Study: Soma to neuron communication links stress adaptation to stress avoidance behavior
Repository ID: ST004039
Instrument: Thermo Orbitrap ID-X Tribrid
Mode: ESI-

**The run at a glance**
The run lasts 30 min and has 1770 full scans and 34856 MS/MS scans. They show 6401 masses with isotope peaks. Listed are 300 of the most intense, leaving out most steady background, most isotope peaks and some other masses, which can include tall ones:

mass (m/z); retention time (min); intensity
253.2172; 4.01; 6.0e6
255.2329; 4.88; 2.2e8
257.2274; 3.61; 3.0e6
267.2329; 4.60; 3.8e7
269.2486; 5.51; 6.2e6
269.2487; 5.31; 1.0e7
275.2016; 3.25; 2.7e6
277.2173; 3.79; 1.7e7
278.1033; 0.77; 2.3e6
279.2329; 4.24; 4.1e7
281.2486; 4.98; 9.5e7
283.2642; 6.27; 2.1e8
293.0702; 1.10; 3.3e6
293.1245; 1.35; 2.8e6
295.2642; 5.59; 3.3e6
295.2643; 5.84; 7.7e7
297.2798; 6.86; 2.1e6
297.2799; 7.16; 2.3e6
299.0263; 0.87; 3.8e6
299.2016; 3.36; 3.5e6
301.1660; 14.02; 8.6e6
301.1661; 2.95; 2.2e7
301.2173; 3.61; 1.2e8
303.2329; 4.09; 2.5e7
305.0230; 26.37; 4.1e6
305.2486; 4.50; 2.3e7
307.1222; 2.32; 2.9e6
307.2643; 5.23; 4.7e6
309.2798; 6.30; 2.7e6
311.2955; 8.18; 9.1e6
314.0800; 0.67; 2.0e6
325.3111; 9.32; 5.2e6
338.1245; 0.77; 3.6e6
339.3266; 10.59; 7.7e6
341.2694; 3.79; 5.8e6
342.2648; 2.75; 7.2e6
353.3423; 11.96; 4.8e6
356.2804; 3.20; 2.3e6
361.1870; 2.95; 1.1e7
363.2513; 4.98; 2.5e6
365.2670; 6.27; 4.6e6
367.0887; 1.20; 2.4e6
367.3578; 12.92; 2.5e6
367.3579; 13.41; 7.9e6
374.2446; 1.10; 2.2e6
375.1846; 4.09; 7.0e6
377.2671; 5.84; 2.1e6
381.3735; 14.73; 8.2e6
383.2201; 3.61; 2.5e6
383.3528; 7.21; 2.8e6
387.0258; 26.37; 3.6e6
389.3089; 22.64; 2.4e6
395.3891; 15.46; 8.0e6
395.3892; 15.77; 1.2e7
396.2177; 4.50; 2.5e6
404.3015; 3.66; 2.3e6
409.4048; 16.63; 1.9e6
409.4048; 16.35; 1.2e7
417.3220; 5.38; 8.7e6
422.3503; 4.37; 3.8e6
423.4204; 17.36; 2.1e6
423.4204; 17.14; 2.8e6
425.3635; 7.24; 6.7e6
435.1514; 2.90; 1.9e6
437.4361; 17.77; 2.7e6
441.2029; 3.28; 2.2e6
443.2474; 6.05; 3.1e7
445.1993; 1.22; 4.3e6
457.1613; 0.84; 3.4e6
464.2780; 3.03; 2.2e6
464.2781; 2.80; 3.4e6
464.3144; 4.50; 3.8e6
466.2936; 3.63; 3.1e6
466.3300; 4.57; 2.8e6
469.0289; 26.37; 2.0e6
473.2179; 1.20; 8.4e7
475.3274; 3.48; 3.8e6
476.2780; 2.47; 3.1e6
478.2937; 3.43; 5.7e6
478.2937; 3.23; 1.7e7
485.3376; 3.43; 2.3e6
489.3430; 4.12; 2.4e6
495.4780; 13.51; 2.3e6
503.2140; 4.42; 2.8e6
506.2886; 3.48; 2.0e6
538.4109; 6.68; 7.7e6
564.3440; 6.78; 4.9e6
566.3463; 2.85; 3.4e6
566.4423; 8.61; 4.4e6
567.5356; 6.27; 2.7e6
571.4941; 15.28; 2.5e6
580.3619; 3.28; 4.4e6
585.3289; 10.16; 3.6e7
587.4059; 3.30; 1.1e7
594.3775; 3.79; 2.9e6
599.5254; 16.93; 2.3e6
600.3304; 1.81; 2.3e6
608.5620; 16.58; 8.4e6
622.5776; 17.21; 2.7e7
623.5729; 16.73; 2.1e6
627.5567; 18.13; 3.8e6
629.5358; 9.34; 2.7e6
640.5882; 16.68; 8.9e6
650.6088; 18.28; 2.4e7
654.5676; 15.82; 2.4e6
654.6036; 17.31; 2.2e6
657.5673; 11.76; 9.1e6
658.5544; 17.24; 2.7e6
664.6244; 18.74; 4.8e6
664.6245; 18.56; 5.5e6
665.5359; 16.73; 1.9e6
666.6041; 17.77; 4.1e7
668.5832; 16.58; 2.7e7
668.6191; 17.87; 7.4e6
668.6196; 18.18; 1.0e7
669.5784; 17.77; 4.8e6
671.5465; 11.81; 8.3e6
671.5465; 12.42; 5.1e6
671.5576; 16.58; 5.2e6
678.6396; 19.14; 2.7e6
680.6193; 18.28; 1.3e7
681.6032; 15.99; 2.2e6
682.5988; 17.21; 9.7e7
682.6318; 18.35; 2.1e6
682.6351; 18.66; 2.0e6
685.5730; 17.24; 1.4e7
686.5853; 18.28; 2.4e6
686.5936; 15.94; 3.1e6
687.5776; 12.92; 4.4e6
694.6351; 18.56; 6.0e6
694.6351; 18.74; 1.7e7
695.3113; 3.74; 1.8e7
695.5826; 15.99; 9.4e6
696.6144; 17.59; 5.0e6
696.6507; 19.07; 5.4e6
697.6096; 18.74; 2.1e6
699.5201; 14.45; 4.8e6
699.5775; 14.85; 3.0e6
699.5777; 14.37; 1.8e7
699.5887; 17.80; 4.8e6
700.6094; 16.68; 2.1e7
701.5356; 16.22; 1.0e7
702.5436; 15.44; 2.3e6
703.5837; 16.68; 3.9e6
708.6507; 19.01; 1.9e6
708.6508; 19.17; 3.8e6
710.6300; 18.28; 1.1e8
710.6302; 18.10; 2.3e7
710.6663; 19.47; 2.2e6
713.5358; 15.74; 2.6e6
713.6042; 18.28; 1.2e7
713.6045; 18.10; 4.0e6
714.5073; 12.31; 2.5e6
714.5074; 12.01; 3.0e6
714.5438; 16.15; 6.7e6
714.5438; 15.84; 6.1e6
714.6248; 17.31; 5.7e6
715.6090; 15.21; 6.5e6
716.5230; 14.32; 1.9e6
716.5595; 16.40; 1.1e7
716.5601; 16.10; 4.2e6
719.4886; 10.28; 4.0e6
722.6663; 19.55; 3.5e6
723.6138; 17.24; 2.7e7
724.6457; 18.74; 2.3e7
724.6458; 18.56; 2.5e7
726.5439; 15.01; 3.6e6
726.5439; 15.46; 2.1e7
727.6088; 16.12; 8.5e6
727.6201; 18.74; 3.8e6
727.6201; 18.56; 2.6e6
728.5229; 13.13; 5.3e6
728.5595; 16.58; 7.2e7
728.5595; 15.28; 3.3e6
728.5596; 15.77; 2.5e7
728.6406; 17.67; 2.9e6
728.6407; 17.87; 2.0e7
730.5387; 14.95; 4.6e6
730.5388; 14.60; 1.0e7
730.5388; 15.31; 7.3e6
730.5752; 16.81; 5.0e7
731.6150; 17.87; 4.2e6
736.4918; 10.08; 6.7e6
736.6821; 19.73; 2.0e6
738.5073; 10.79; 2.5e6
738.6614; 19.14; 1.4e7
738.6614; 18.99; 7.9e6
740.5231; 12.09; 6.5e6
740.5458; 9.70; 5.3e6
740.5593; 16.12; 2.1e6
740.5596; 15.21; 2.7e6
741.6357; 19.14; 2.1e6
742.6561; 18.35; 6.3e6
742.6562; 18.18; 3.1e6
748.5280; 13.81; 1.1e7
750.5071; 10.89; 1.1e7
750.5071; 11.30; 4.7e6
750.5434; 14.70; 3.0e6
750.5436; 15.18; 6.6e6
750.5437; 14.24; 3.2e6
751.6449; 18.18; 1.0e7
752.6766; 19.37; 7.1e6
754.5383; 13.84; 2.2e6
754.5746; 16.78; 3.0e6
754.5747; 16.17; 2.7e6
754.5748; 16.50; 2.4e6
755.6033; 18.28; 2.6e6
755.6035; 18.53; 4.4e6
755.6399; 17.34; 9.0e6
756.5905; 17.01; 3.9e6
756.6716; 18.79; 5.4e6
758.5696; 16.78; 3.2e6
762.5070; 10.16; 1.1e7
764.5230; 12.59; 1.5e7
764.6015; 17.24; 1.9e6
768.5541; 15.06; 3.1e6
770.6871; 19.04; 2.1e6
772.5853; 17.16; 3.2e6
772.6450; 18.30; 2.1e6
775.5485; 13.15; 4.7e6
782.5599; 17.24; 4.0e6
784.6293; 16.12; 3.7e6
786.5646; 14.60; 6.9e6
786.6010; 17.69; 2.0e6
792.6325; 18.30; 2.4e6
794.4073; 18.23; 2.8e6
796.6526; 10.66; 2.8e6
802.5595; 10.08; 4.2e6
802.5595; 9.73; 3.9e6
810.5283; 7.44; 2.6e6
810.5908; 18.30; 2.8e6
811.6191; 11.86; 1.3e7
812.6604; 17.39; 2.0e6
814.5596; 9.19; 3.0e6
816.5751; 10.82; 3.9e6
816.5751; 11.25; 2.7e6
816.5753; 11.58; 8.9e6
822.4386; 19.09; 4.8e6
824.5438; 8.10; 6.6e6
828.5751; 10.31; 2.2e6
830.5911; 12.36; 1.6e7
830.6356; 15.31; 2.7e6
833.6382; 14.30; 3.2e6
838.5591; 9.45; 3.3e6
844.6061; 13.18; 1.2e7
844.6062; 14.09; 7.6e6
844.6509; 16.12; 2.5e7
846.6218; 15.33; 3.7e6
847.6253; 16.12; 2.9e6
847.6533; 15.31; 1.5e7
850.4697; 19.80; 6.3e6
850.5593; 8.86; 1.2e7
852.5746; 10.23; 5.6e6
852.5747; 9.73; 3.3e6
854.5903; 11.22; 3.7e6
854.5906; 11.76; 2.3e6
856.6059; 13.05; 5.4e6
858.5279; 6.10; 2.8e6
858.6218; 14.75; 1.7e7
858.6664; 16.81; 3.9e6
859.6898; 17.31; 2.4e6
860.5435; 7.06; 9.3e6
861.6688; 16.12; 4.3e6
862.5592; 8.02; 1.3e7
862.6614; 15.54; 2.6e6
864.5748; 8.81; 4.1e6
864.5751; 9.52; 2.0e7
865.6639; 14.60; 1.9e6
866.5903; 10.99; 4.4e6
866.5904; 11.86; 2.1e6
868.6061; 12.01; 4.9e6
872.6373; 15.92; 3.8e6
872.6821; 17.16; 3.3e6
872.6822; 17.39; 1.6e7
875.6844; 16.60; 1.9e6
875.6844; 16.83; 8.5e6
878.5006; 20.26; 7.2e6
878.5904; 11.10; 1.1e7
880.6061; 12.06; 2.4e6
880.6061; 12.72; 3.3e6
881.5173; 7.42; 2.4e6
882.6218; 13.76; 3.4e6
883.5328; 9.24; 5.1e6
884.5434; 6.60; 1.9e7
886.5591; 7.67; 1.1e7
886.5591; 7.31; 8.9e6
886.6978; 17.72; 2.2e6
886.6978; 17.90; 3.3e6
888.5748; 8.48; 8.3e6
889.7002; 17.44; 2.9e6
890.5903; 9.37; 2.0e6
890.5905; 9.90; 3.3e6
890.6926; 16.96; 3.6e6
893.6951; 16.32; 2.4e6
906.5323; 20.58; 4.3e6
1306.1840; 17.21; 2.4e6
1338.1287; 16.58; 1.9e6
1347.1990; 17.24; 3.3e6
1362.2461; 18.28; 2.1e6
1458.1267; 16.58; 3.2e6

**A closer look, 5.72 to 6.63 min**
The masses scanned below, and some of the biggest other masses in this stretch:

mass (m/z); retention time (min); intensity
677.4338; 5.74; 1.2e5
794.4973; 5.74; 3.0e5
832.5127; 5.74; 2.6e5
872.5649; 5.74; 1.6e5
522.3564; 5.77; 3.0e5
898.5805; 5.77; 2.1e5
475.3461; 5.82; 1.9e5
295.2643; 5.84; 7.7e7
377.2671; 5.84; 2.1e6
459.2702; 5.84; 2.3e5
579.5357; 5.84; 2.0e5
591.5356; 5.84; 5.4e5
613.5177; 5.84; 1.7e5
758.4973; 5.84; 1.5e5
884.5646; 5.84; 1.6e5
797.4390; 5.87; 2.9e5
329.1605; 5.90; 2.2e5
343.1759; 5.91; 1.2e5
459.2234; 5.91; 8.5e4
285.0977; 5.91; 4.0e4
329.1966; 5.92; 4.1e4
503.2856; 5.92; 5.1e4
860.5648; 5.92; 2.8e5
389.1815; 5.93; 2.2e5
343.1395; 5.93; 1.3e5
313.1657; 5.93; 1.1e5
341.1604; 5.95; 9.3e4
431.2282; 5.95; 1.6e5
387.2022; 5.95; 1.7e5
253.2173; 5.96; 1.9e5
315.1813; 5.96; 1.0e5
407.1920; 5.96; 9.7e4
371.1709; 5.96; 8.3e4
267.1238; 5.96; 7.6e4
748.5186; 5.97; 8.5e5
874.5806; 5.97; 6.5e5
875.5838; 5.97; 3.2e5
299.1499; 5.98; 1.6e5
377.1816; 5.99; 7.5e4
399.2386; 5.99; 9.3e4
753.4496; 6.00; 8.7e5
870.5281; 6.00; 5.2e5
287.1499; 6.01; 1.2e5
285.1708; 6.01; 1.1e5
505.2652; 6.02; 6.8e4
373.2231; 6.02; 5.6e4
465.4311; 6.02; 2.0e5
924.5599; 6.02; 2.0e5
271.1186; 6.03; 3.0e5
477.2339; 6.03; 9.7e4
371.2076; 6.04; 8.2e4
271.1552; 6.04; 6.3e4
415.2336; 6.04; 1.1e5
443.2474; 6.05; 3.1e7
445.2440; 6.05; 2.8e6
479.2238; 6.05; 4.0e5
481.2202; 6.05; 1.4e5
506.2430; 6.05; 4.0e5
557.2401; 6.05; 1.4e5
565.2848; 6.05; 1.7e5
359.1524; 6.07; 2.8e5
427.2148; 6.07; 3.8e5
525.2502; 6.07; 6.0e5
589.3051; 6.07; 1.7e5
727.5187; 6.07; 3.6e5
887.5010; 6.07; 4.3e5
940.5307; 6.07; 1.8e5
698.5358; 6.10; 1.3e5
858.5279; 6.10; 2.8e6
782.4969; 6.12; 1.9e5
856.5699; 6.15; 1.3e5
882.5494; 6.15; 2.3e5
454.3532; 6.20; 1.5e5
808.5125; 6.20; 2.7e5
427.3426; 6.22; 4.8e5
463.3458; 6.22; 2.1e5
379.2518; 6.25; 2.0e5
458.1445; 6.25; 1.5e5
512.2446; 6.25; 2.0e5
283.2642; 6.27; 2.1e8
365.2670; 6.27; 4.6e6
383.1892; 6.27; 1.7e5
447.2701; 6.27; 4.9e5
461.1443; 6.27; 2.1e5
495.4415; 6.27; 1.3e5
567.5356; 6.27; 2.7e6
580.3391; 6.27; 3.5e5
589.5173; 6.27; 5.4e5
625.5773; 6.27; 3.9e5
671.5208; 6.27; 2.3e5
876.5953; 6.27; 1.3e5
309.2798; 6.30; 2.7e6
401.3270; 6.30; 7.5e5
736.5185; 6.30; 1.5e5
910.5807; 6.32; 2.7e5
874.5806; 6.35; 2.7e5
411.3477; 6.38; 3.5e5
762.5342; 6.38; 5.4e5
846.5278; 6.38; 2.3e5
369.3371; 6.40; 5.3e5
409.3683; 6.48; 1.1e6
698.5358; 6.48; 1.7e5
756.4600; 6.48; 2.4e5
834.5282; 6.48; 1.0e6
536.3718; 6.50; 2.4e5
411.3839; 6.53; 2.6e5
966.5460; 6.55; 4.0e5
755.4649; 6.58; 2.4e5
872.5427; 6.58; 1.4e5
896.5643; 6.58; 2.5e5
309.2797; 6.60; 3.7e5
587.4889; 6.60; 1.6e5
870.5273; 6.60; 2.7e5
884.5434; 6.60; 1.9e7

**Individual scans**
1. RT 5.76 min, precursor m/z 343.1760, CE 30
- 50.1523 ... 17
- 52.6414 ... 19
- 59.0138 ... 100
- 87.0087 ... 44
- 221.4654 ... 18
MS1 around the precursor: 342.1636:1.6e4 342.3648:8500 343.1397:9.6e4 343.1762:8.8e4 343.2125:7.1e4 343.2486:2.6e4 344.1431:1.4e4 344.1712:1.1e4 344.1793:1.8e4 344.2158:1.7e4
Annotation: Ion formula C17H27O7-; adduct and structure open. Confidence 0.99. The spectrum may be mixed.
Fragment ions: 87.0087 C3H3O3-; 59.0138 C2H3O2-

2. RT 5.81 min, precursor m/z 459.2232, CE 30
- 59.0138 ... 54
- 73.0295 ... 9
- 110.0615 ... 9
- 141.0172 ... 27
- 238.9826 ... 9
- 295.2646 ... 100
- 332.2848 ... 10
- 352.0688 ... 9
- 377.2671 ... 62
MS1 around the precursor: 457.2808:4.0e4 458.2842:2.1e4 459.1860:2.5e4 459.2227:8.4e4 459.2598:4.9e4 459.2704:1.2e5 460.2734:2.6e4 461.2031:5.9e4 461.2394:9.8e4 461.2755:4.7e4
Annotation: Tentative composition C22H35O10-. This ion alone may not settle the call. Confidence 0.88. The spectrum may be mixed.
Fragment ions: 73.0295 C3H5O2-; 59.0138 C2H3O2-

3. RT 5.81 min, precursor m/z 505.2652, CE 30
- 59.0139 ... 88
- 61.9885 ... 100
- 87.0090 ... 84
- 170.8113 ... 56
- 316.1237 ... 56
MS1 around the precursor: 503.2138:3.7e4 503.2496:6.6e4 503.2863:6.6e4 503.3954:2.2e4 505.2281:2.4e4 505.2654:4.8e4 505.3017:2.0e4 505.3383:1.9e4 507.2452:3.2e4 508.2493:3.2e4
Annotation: Tentative composition C24H41O11-. This ion alone may not settle the call. The spectrum may be mixed.

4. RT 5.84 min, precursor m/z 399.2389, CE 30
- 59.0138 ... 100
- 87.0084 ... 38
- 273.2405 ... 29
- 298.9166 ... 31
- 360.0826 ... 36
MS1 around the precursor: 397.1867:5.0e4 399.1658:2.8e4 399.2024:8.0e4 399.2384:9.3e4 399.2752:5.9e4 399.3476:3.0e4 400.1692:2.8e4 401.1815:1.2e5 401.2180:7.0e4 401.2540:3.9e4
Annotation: Tentative composition C21H35O7-. Confidence 0.89. The spectrum may be mixed.
Fragment ions: 87.0084 C3H3O3-; 59.0138 C2H3O2-

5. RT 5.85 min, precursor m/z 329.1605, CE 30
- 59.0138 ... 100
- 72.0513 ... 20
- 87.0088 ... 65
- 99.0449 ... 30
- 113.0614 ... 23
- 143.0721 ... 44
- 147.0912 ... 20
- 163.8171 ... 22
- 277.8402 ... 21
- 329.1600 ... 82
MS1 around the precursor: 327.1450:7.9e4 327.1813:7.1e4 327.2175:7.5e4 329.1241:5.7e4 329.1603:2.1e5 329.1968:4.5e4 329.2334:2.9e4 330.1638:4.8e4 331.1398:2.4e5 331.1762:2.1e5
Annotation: Tentative composition C16H25O7-. This scan alone may not settle the call. Confidence 0.90.
Fragment ions: 329.1600 C16H25O7- (precursor); 143.0721 C7H11O3-; 113.0614 C6H9O2-; 99.0449 C5H7O2-; 87.0088 C3H3O3-; 59.0138 C2H3O2-

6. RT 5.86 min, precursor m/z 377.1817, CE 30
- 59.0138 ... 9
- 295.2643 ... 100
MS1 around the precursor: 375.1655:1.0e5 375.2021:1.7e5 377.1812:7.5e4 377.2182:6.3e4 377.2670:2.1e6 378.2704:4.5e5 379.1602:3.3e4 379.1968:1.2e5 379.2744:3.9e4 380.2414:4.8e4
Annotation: Ion formula C17H29O9-; adduct and structure open. This scan alone may not settle the call. Some main peaks are unassigned, so the spectrum may be mixed. The spectrum may be mixed.

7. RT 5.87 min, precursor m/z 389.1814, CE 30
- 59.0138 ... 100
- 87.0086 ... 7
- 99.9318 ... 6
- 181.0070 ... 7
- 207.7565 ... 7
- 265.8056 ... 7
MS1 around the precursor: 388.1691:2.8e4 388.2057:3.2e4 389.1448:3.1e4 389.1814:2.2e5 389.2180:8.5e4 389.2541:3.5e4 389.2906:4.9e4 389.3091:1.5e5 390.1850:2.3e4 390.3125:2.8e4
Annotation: Tentative composition C18H29O9-. Confidence 0.80. The spectrum may be mixed.
Fragment ions: 87.0086 C3H3O3-; 59.0138 C2H3O2-

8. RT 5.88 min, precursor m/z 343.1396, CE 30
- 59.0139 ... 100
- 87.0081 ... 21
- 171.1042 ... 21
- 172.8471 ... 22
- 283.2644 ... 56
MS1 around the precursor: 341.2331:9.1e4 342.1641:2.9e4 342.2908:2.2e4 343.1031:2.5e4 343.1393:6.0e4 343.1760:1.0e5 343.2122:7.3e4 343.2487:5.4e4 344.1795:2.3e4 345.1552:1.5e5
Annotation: Tentative composition C16H23O8-. Confidence 0.86. The spectrum may be mixed.
Fragment ions: 87.0081 C3H3O3-; 59.0139 C2H3O2-

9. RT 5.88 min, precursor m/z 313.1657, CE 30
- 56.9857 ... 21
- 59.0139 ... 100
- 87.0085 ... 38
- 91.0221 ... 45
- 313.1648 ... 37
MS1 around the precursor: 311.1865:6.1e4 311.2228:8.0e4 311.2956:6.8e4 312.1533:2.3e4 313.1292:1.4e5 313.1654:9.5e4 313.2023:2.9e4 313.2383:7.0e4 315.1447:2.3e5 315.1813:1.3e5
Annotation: Tentative composition C16H25O6-. Confidence 0.66. The spectrum may be mixed.
Fragment ions: 313.1648 C16H25O6- (precursor); 87.0085 C3H3O3-; 59.0139 C2H3O2-

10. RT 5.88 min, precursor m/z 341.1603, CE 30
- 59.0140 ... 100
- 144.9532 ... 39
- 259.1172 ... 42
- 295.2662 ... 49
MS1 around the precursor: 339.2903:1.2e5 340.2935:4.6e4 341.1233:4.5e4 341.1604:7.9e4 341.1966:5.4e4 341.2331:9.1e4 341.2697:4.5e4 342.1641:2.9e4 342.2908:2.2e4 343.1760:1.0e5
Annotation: Tentative composition C17H25O7-. The spectrum may be mixed.

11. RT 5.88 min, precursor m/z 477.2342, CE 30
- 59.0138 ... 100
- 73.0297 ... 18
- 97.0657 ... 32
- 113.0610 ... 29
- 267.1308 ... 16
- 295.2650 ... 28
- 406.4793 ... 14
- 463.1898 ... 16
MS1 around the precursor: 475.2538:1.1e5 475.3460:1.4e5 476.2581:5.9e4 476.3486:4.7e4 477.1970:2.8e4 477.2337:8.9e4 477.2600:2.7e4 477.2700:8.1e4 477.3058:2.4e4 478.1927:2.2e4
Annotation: Ion formula C22H37O11-; adduct and structure open. Confidence 0.96.
Fragment ions: 113.0610 C6H9O2-; 97.0657 C6H9O-; 73.0297 C3H5O2-; 59.0138 C2H3O2-

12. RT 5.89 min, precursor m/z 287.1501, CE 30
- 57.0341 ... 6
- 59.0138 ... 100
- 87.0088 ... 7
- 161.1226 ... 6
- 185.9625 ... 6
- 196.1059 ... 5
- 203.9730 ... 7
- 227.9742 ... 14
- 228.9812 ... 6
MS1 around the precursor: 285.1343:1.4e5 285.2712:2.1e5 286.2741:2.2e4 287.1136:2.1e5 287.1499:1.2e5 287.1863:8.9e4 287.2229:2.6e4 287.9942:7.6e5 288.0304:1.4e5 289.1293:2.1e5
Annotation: Tentative composition C14H23O6-. Confidence 0.57. The spectrum may be mixed.
Fragment ions: 87.0088 C3H3O3-; 59.0138 C2H3O2-; 57.0341 C3H5O-

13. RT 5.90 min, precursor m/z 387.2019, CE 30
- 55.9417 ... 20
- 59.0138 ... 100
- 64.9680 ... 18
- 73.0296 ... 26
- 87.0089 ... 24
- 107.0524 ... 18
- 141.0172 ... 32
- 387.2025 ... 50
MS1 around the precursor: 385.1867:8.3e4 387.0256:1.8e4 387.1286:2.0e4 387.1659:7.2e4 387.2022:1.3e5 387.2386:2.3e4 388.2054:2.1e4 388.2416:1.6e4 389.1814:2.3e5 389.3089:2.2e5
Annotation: Tentative composition C19H31O8-. This scan alone may not settle the call. Confidence 0.89.
Fragment ions: 387.2025 C19H31O8- (precursor); 87.0089 C3H3O3-; 73.0296 C3H5O2-; 59.0138 C2H3O2-

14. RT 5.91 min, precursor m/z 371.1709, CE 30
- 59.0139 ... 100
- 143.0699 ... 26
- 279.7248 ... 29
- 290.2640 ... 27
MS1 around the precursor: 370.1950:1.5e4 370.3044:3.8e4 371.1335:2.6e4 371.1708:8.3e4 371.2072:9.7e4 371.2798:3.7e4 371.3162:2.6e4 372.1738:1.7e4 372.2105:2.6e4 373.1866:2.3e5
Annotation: Tentative composition C18H27O8-. Confidence 0.88. The spectrum may be mixed.
Fragment ions: 59.0139 C2H3O2-

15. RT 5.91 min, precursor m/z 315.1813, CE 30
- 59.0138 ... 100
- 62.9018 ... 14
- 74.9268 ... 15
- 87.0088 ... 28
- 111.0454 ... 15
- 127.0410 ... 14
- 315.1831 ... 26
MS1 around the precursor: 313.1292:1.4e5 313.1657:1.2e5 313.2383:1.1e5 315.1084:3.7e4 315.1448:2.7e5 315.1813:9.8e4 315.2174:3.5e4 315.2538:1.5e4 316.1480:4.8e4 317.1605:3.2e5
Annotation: Tentative composition C16H27O6-. Confidence 0.72. The spectrum may be mixed.
Fragment ions: 315.1831 C16H27O6- (precursor); 127.0410 C6H7O3-; 111.0454 C6H7O2-; 87.0088 C3H3O3-; 59.0138 C2H3O2-

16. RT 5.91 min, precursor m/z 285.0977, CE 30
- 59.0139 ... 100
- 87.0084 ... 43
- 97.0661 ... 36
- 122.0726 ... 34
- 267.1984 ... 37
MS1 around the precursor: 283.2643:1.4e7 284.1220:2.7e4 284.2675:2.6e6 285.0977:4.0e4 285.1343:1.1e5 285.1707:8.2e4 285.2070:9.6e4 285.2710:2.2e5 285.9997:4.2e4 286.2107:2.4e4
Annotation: Tentative composition C13H17O7-. Confidence 0.62. The spectrum may be mixed.
Fragment ions: 97.0661 C6H9O-; 87.0084 C3H3O3-; 59.0139 C2H3O2-

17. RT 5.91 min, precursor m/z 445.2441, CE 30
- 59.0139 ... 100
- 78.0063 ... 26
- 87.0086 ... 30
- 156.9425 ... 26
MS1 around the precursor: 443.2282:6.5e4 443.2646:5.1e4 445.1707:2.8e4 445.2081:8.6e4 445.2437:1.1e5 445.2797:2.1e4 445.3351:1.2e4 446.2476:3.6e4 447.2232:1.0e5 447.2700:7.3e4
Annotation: Tentative composition C22H37O9-. This scan alone may not settle the call. Confidence 0.89. The spectrum may be mixed.
Fragment ions: 87.0086 C3H3O3-; 59.0139 C2H3O2-

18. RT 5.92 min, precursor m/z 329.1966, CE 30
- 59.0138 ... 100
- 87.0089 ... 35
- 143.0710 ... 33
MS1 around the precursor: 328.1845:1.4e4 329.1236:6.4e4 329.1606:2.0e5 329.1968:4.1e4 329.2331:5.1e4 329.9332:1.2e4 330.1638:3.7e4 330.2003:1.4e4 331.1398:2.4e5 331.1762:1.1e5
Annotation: Tentative composition C17H29O6-. Confidence 0.62. The spectrum may be mixed.
Fragment ions: 143.0710 C7H11O3-; 87.0089 C3H3O3-; 59.0138 C2H3O2-

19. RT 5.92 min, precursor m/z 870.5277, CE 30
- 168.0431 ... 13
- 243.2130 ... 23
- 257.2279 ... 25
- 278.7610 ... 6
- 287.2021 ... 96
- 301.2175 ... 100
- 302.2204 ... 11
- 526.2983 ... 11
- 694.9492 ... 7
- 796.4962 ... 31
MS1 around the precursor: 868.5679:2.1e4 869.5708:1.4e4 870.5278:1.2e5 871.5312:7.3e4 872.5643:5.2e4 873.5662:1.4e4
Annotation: phosphatidylcholine; PC 19:5_20:5; C47H74NO8P; [M+CH3COO]-.
Fragment ions: 301.2175 C20H29O2-; 287.2021 C19H27O2-; 257.2279 C19H29-; 168.0431 C4H11NO4P-

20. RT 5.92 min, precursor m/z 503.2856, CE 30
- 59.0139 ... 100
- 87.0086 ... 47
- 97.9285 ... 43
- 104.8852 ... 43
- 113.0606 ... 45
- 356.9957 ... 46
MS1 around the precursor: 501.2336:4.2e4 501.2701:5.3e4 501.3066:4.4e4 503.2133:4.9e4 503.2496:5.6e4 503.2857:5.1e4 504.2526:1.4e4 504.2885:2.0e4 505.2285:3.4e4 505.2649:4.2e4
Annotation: Tentative composition C25H43O10-. This ion alone may not settle the call. Confidence 0.73. The spectrum may be mixed.
Fragment ions: 113.0606 C6H9O2-; 87.0086 C3H3O3-; 59.0139 C2H3O2-

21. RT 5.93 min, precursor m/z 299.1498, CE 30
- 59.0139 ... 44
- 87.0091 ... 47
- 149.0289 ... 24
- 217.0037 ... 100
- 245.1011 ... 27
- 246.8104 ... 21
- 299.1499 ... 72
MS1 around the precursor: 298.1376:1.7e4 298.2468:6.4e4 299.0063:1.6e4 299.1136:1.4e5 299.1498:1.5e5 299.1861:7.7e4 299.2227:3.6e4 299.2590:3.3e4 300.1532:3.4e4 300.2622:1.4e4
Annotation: Tentative composition C15H23O6-. This scan alone may not settle the call. The spectrum may be mixed.

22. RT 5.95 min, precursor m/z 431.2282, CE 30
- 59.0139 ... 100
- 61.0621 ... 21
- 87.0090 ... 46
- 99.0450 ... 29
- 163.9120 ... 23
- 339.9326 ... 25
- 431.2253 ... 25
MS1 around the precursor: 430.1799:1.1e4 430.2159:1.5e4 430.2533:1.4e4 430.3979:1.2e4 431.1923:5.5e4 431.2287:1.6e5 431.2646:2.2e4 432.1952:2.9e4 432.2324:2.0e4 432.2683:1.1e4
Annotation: Ion formula C21H35O9-; adduct and structure open. Confidence 0.98.
Fragment ions: 431.2253 C21H35O9- (precursor); 99.0450 C5H7O2-; 87.0090 C3H3O3-; 59.0139 C2H3O2-

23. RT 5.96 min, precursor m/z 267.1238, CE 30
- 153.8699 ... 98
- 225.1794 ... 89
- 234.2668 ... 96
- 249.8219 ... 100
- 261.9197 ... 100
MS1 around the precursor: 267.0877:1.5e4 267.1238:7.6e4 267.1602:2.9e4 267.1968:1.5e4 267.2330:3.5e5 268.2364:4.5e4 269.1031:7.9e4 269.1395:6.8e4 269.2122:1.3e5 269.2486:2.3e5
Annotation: Tentative composition C14H19O5-. This ion alone may not settle the call. The spectrum may be mixed.

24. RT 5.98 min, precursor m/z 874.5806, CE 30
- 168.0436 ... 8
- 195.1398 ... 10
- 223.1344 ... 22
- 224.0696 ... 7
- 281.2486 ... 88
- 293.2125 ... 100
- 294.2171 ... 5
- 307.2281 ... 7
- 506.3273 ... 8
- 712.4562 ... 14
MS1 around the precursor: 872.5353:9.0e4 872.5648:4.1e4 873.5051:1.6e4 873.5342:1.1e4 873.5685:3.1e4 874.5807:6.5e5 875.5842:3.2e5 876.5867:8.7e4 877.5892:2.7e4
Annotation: Probably PC 36:3;O2, C44H82NO10P, as [M+CH3COO]-. Confidence 0.74.
Fragment ions: 712.4562 C38H67NO9P-; 307.2281 C19H31O3-; 293.2125 C18H29O3-; 281.2486 C18H33O2-; 224.0696 C7H15NO5P-; 223.1344 C13H19O3-; 195.1398 C12H19O2-; 168.0436 C4H11NO4P-

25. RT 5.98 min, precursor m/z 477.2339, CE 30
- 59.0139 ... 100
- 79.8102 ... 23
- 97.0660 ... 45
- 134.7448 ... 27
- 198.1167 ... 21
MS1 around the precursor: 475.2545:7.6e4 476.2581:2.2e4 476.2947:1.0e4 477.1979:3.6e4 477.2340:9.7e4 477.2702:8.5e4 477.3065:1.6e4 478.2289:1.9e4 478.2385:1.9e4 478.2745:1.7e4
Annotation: Ion formula C22H37O11-; adduct and structure open. This scan alone may not settle the call. Confidence 0.94. The spectrum may be mixed.
Fragment ions: 97.0660 C6H9O-; 59.0139 C2H3O2-

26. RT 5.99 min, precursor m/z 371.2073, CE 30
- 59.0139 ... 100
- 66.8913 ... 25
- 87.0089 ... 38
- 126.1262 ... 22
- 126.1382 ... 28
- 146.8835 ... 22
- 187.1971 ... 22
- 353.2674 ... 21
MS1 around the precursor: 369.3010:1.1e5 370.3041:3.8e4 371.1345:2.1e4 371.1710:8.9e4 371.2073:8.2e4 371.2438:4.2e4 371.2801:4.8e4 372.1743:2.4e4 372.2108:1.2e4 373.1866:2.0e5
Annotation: Tentative composition C19H31O7-. Some main peaks are unassigned, so the spectrum may be mixed. The spectrum may be mixed.

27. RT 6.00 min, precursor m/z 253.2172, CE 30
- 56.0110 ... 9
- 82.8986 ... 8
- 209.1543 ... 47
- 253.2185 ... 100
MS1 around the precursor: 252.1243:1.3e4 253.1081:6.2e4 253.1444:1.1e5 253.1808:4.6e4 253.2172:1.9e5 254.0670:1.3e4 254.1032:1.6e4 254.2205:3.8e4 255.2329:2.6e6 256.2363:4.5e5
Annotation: C16H29O2-; most likely C16H30O2 as [M-H]-. No structure assigned. Confidence 0.75. The spectrum may be mixed.
Fragment ions: 253.2185 C16H29O2- (precursor); 209.1543 C13H21O2-

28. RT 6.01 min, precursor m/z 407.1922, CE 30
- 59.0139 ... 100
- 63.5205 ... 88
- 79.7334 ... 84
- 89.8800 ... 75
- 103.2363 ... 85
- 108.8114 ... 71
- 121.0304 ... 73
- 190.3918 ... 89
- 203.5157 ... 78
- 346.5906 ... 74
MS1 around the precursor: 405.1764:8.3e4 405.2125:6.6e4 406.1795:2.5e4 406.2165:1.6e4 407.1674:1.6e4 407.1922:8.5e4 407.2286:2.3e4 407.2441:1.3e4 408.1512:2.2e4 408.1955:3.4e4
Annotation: Tentative composition C18H31O10-. This scan alone may not settle the call. Some main peaks are unassigned, so the spectrum may be mixed.

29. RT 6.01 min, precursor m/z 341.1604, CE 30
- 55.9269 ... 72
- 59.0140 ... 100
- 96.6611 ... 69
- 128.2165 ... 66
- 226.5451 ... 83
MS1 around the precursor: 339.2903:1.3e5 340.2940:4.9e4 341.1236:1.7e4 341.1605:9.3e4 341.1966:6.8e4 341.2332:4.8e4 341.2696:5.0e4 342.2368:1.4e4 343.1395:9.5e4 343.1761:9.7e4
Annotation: Tentative composition C17H25O7-. This scan alone may not settle the call. The spectrum may be mixed.

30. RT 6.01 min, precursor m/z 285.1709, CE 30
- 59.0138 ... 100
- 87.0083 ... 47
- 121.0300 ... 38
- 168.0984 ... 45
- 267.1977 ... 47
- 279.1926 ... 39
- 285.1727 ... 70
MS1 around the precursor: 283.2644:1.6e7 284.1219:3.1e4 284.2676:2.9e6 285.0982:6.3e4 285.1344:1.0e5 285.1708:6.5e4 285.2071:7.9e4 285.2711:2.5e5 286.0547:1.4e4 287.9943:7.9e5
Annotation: Tentative composition C15H25O5-. Confidence 0.62. The spectrum may be mixed.
Fragment ions: 285.1727 C15H25O5- (precursor); 121.0300 C7H5O2-; 87.0083 C3H3O3-; 59.0138 C2H3O2-

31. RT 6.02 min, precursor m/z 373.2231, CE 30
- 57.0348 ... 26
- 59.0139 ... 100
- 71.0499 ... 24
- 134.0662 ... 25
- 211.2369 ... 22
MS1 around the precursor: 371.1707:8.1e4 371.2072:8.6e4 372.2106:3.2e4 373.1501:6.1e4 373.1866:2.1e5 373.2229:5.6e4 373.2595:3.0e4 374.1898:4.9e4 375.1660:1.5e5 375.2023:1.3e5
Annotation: Tentative composition C19H33O7-. Confidence 0.54. The spectrum may be mixed.
Fragment ions: 71.0499 C4H7O-; 59.0139 C2H3O2-; 57.0348 C3H5O-

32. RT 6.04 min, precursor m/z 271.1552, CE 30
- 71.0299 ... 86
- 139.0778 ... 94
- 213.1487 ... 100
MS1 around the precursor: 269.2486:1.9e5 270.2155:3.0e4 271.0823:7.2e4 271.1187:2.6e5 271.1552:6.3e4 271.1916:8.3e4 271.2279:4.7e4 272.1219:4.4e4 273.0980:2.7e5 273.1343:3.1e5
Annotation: Tentative composition C14H23O5-. This scan alone may not settle the call. The spectrum may be mixed.

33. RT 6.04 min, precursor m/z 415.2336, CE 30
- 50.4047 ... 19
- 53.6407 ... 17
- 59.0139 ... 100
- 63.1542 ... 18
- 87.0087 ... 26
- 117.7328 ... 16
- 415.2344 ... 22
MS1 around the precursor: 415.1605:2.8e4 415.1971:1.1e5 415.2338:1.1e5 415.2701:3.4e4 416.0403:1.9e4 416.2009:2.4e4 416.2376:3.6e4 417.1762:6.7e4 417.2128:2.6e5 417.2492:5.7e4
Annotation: Ion formula C21H35O8-; adduct and structure open. Confidence 0.99. The spectrum may be mixed.
Fragment ions: 415.2344 C21H35O8- (precursor); 87.0087 C3H3O3-; 59.0139 C2H3O2-

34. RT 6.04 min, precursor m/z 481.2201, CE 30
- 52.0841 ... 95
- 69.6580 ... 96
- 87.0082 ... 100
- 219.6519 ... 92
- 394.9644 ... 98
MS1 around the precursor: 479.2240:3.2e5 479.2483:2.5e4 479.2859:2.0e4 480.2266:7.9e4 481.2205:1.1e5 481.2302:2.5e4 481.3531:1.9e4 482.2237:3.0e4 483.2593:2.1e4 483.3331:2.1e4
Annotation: Tentative composition C22H38ClO9-. This ion alone may not settle the call. Some main peaks are unassigned, so the spectrum may be mixed.

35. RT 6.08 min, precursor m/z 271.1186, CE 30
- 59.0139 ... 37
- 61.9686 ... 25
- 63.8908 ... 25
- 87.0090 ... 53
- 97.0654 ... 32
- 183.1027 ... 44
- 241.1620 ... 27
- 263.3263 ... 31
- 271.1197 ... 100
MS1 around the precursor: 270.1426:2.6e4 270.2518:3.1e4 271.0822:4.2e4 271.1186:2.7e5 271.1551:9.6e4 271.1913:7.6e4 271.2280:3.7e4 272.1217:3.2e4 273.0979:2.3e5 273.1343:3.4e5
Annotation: Tentative composition C13H19O6-. Confidence 0.56.
Fragment ions: 271.1197 C13H19O6- (precursor); 183.1027 C10H15O3-; 97.0654 C6H9O-; 87.0090 C3H3O3-; 59.0139 C2H3O2-

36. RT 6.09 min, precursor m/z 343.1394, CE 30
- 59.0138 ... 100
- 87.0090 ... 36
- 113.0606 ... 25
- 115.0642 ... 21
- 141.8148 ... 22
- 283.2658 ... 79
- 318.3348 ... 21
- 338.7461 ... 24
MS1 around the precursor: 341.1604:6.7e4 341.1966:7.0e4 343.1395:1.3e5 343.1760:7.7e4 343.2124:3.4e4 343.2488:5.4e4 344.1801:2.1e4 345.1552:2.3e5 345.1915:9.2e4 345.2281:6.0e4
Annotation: Tentative composition C16H23O8-. This scan alone may not settle the call. The spectrum may be mixed.

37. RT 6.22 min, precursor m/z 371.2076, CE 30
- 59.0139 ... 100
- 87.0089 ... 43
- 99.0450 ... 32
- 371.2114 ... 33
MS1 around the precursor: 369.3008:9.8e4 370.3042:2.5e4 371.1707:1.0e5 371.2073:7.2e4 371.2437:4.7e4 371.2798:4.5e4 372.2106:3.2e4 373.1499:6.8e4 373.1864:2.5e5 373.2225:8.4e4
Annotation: Ion formula C19H31O7-; adduct and structure open. Confidence 0.99.
Fragment ions: 371.2114 C19H31O7- (precursor); 99.0450 C5H7O2-; 87.0089 C3H3O3-; 59.0139 C2H3O2-

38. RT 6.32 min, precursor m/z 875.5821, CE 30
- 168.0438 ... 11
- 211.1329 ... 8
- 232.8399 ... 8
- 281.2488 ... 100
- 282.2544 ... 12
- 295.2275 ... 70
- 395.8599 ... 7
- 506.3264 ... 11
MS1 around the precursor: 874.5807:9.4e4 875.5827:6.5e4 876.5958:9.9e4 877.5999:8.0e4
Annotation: A weak lead: PC 36:3;O2, C44H82NO10P, [M+CH3COO]-. What was isolated is the M+1 isotope of that ion. Confidence 0.63.

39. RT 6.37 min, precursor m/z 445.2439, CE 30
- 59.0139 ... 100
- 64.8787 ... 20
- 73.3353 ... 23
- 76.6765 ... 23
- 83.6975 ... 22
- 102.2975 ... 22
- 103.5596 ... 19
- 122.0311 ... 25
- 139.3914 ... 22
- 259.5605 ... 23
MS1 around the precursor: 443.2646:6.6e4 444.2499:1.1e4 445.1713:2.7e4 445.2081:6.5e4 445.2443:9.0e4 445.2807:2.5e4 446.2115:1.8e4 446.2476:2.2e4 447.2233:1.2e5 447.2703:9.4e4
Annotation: Tentative composition C22H37O9-. This scan alone may not settle the call. Some main peaks are unassigned, so the spectrum may be mixed. The spectrum may be mixed.

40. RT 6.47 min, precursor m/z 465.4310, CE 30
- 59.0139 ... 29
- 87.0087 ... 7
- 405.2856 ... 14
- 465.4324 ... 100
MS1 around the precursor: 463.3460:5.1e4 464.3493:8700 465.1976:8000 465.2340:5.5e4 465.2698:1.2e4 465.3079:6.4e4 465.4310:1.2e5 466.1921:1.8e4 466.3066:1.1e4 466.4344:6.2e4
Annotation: Tentative composition C30H57O3-. This scan alone may not settle the call. Confidence 0.73. The spectrum may be mixed.
Fragment ions: 465.4324 C30H57O3- (precursor); 87.0087 C3H3O3-; 59.0139 C2H3O2-

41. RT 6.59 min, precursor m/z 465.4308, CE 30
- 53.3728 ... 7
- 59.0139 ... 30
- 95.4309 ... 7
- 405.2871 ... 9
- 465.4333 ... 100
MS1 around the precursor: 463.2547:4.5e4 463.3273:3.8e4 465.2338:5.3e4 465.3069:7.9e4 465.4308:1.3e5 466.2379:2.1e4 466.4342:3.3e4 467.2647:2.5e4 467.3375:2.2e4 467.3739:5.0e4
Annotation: Tentative composition C30H57O3-. Confidence 0.66. The spectrum may be mixed.
Fragment ions: 465.4333 C30H57O3- (precursor); 59.0139 C2H3O2-

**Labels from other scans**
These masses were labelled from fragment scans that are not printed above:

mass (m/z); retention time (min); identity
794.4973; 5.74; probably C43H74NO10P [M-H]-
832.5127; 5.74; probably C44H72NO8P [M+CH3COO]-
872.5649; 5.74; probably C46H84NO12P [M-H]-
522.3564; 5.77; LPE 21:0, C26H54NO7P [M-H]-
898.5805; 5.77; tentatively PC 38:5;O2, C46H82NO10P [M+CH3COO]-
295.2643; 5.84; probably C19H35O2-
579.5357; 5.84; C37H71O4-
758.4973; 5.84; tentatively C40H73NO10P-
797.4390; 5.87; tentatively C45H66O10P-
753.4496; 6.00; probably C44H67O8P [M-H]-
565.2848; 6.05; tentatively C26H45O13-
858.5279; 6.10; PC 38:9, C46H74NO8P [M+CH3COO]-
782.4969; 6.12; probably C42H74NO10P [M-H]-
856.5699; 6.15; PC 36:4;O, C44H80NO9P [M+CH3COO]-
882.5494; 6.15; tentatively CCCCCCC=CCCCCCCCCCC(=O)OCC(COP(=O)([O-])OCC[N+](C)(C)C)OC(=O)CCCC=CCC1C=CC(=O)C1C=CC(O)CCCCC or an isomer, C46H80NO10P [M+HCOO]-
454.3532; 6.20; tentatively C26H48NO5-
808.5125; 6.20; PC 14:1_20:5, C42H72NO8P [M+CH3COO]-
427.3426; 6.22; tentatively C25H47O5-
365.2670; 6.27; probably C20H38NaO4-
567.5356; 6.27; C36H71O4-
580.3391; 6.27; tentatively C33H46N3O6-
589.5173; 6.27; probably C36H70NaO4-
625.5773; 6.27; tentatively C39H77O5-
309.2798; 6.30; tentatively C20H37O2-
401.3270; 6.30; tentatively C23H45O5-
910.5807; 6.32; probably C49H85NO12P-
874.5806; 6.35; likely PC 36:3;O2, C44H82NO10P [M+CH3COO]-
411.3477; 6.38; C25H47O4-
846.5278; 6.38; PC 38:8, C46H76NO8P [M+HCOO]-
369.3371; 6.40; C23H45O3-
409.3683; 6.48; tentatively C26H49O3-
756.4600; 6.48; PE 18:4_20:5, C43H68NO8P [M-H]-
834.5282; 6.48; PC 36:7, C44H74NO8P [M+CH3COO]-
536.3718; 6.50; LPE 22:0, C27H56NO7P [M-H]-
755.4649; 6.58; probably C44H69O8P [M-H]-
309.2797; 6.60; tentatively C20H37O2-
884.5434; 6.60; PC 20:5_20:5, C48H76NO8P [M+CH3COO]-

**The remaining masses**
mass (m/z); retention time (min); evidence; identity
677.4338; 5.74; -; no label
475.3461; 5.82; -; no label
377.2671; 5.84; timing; probably [M-H+CH3COONa]- of the molecule that gives 295.2643 (C19H36O2)
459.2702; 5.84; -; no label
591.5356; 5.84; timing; probably [2M-H]- of the molecule that gives 295.2643 (C19H36O2)
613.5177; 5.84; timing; probably [2M+Na-2H]- of the molecule that gives 295.2643 (C19H36O2)
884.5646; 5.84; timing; probably [M+HCOO]- of the molecule that gives 898.5805 (tentatively PC 38:5;O2)
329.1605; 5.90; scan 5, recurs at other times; tentatively C16H25O7- (perhaps background, or a peak's tail)
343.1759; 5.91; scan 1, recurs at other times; C17H27O7- (the spectrum may be mixed) (perhaps background, or a peak's tail)
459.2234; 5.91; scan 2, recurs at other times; tentatively C22H35O10- (the spectrum may be mixed) (perhaps background, or a peak's tail)
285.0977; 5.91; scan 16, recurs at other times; tentatively C13H17O7- (the spectrum may be mixed) (perhaps background, or a peak's tail)
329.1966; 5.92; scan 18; tentatively C17H29O6- (the spectrum may be mixed)
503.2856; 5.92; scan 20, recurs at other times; tentatively C25H43O10- (the spectrum may be mixed) (perhaps background, or a peak's tail)
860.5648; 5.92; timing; probably [M+HCOO]- of the molecule that gives 874.5806 (likely PC 36:3;O2)
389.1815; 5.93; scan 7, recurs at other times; tentatively C18H29O9- (the spectrum may be mixed) (perhaps background, or a peak's tail)
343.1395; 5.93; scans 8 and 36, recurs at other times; tentatively C16H23O8- (the spectrum may be mixed) (perhaps background, or a peak's tail)
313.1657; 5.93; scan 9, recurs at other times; tentatively C16H25O6- (the spectrum may be mixed) (perhaps background, or a peak's tail)
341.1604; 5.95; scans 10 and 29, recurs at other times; tentatively C17H25O7- (the spectrum may be mixed) (perhaps background, or a peak's tail)
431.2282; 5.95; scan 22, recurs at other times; C21H35O9- (perhaps background, or a peak's tail)
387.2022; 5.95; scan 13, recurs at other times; tentatively C19H31O8- (perhaps background, or a peak's tail)
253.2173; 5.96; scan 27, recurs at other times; probably C16H30O2 [M-H]- (the spectrum may be mixed) (perhaps background, or a peak's tail)
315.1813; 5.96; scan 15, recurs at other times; tentatively C16H27O6- (the spectrum may be mixed) (perhaps background, or a peak's tail)
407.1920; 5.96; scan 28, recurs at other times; tentatively C18H31O10- (the spectrum may be mixed) (perhaps background, or a peak's tail)
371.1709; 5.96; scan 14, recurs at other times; tentatively C18H27O8- (the spectrum may be mixed) (perhaps background, or a peak's tail)
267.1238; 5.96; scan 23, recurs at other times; tentatively C14H19O5- (the spectrum may be mixed) (perhaps background, or a peak's tail)
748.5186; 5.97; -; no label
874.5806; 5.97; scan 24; likely PC 36:3;O2, C44H82NO10P [M+CH3COO]-
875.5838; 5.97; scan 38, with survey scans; probably an isotope peak of 874.5806
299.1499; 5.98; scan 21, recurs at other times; tentatively C15H23O6- (the spectrum may be mixed) (perhaps background, or a peak's tail)
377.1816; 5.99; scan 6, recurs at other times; probably C17H29O9- (the spectrum may be mixed) (perhaps background, or a peak's tail)
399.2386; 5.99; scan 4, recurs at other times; tentatively C21H35O7- (the spectrum may be mixed) (perhaps background, or a peak's tail)
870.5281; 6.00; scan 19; PC 19:5_20:5, C47H74NO8P [M+CH3COO]-
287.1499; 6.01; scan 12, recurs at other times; tentatively C14H23O6- (the spectrum may be mixed) (perhaps background, or a peak's tail)
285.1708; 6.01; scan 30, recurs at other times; tentatively C15H25O5- (the spectrum may be mixed) (perhaps background, or a peak's tail)
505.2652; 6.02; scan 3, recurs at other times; tentatively C24H41O11- (the spectrum may be mixed) (perhaps background, or a peak's tail)
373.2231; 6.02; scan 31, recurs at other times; tentatively C19H33O7- (the spectrum may be mixed) (perhaps background, or a peak's tail)
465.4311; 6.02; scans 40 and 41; tentatively C30H57O3- (the spectrum may be mixed)
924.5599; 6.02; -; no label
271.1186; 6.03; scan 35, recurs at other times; tentatively C13H19O6- (perhaps background, or a peak's tail)
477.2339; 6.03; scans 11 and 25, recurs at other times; C22H37O11- (perhaps background, or a peak's tail)
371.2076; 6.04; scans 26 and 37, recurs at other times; tentatively C19H31O7- (the spectrum may be mixed) (perhaps background, or a peak's tail)
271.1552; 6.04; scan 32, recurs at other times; tentatively C14H23O5- (the spectrum may be mixed) (perhaps background, or a peak's tail)
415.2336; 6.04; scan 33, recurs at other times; C21H35O8- (the spectrum may be mixed) (perhaps background, or a peak's tail)
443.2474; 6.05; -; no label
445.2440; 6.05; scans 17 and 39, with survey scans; probably an isotope peak of 443.2474, and not the ion that its scan alone suggests
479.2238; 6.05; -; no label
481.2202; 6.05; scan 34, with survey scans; probably an isotope peak of 479.2238, and not the ion that its scan alone suggests
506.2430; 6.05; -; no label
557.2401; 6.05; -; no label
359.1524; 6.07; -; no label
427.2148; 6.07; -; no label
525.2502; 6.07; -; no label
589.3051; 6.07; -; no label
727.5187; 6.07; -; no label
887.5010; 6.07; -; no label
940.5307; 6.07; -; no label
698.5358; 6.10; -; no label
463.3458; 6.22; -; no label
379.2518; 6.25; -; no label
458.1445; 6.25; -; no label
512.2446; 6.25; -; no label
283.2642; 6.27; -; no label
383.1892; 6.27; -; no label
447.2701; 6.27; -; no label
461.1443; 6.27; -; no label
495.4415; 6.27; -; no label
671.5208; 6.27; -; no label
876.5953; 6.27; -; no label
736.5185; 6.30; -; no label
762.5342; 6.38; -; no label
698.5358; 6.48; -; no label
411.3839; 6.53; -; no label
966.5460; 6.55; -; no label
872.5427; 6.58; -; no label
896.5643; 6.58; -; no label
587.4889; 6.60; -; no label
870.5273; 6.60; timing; probably [M+HCOO]- of the molecule that gives 884.5434 (PC 20:5_20:5)

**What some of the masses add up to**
- At 5.77 min, 2 masses probably come from one molecule, tentatively PC 38:5;O2 (C46H82NO10P): 898.5805 [M+CH3COO]- and 884.5646 [M+HCOO]-.
- At 5.84 min, 4 masses probably come from one molecule, C19H36O2: 295.2643 [M-H]-, 377.2671 [M-H+CH3COONa]-, 591.5356 [2M-H]- and 613.5177 [2M+Na-2H]-.
- At 5.97 min, 2 masses probably come from one molecule, likely PC 36:3;O2 (C44H82NO10P): 874.5806 [M+CH3COO]- and 860.5648 [M+HCOO]-.
- At 6.60 min, 2 masses probably come from one molecule, PC 20:5_20:5 (C48H76NO8P): 884.5434 [M+CH3COO]- and 870.5273 [M+HCOO]-.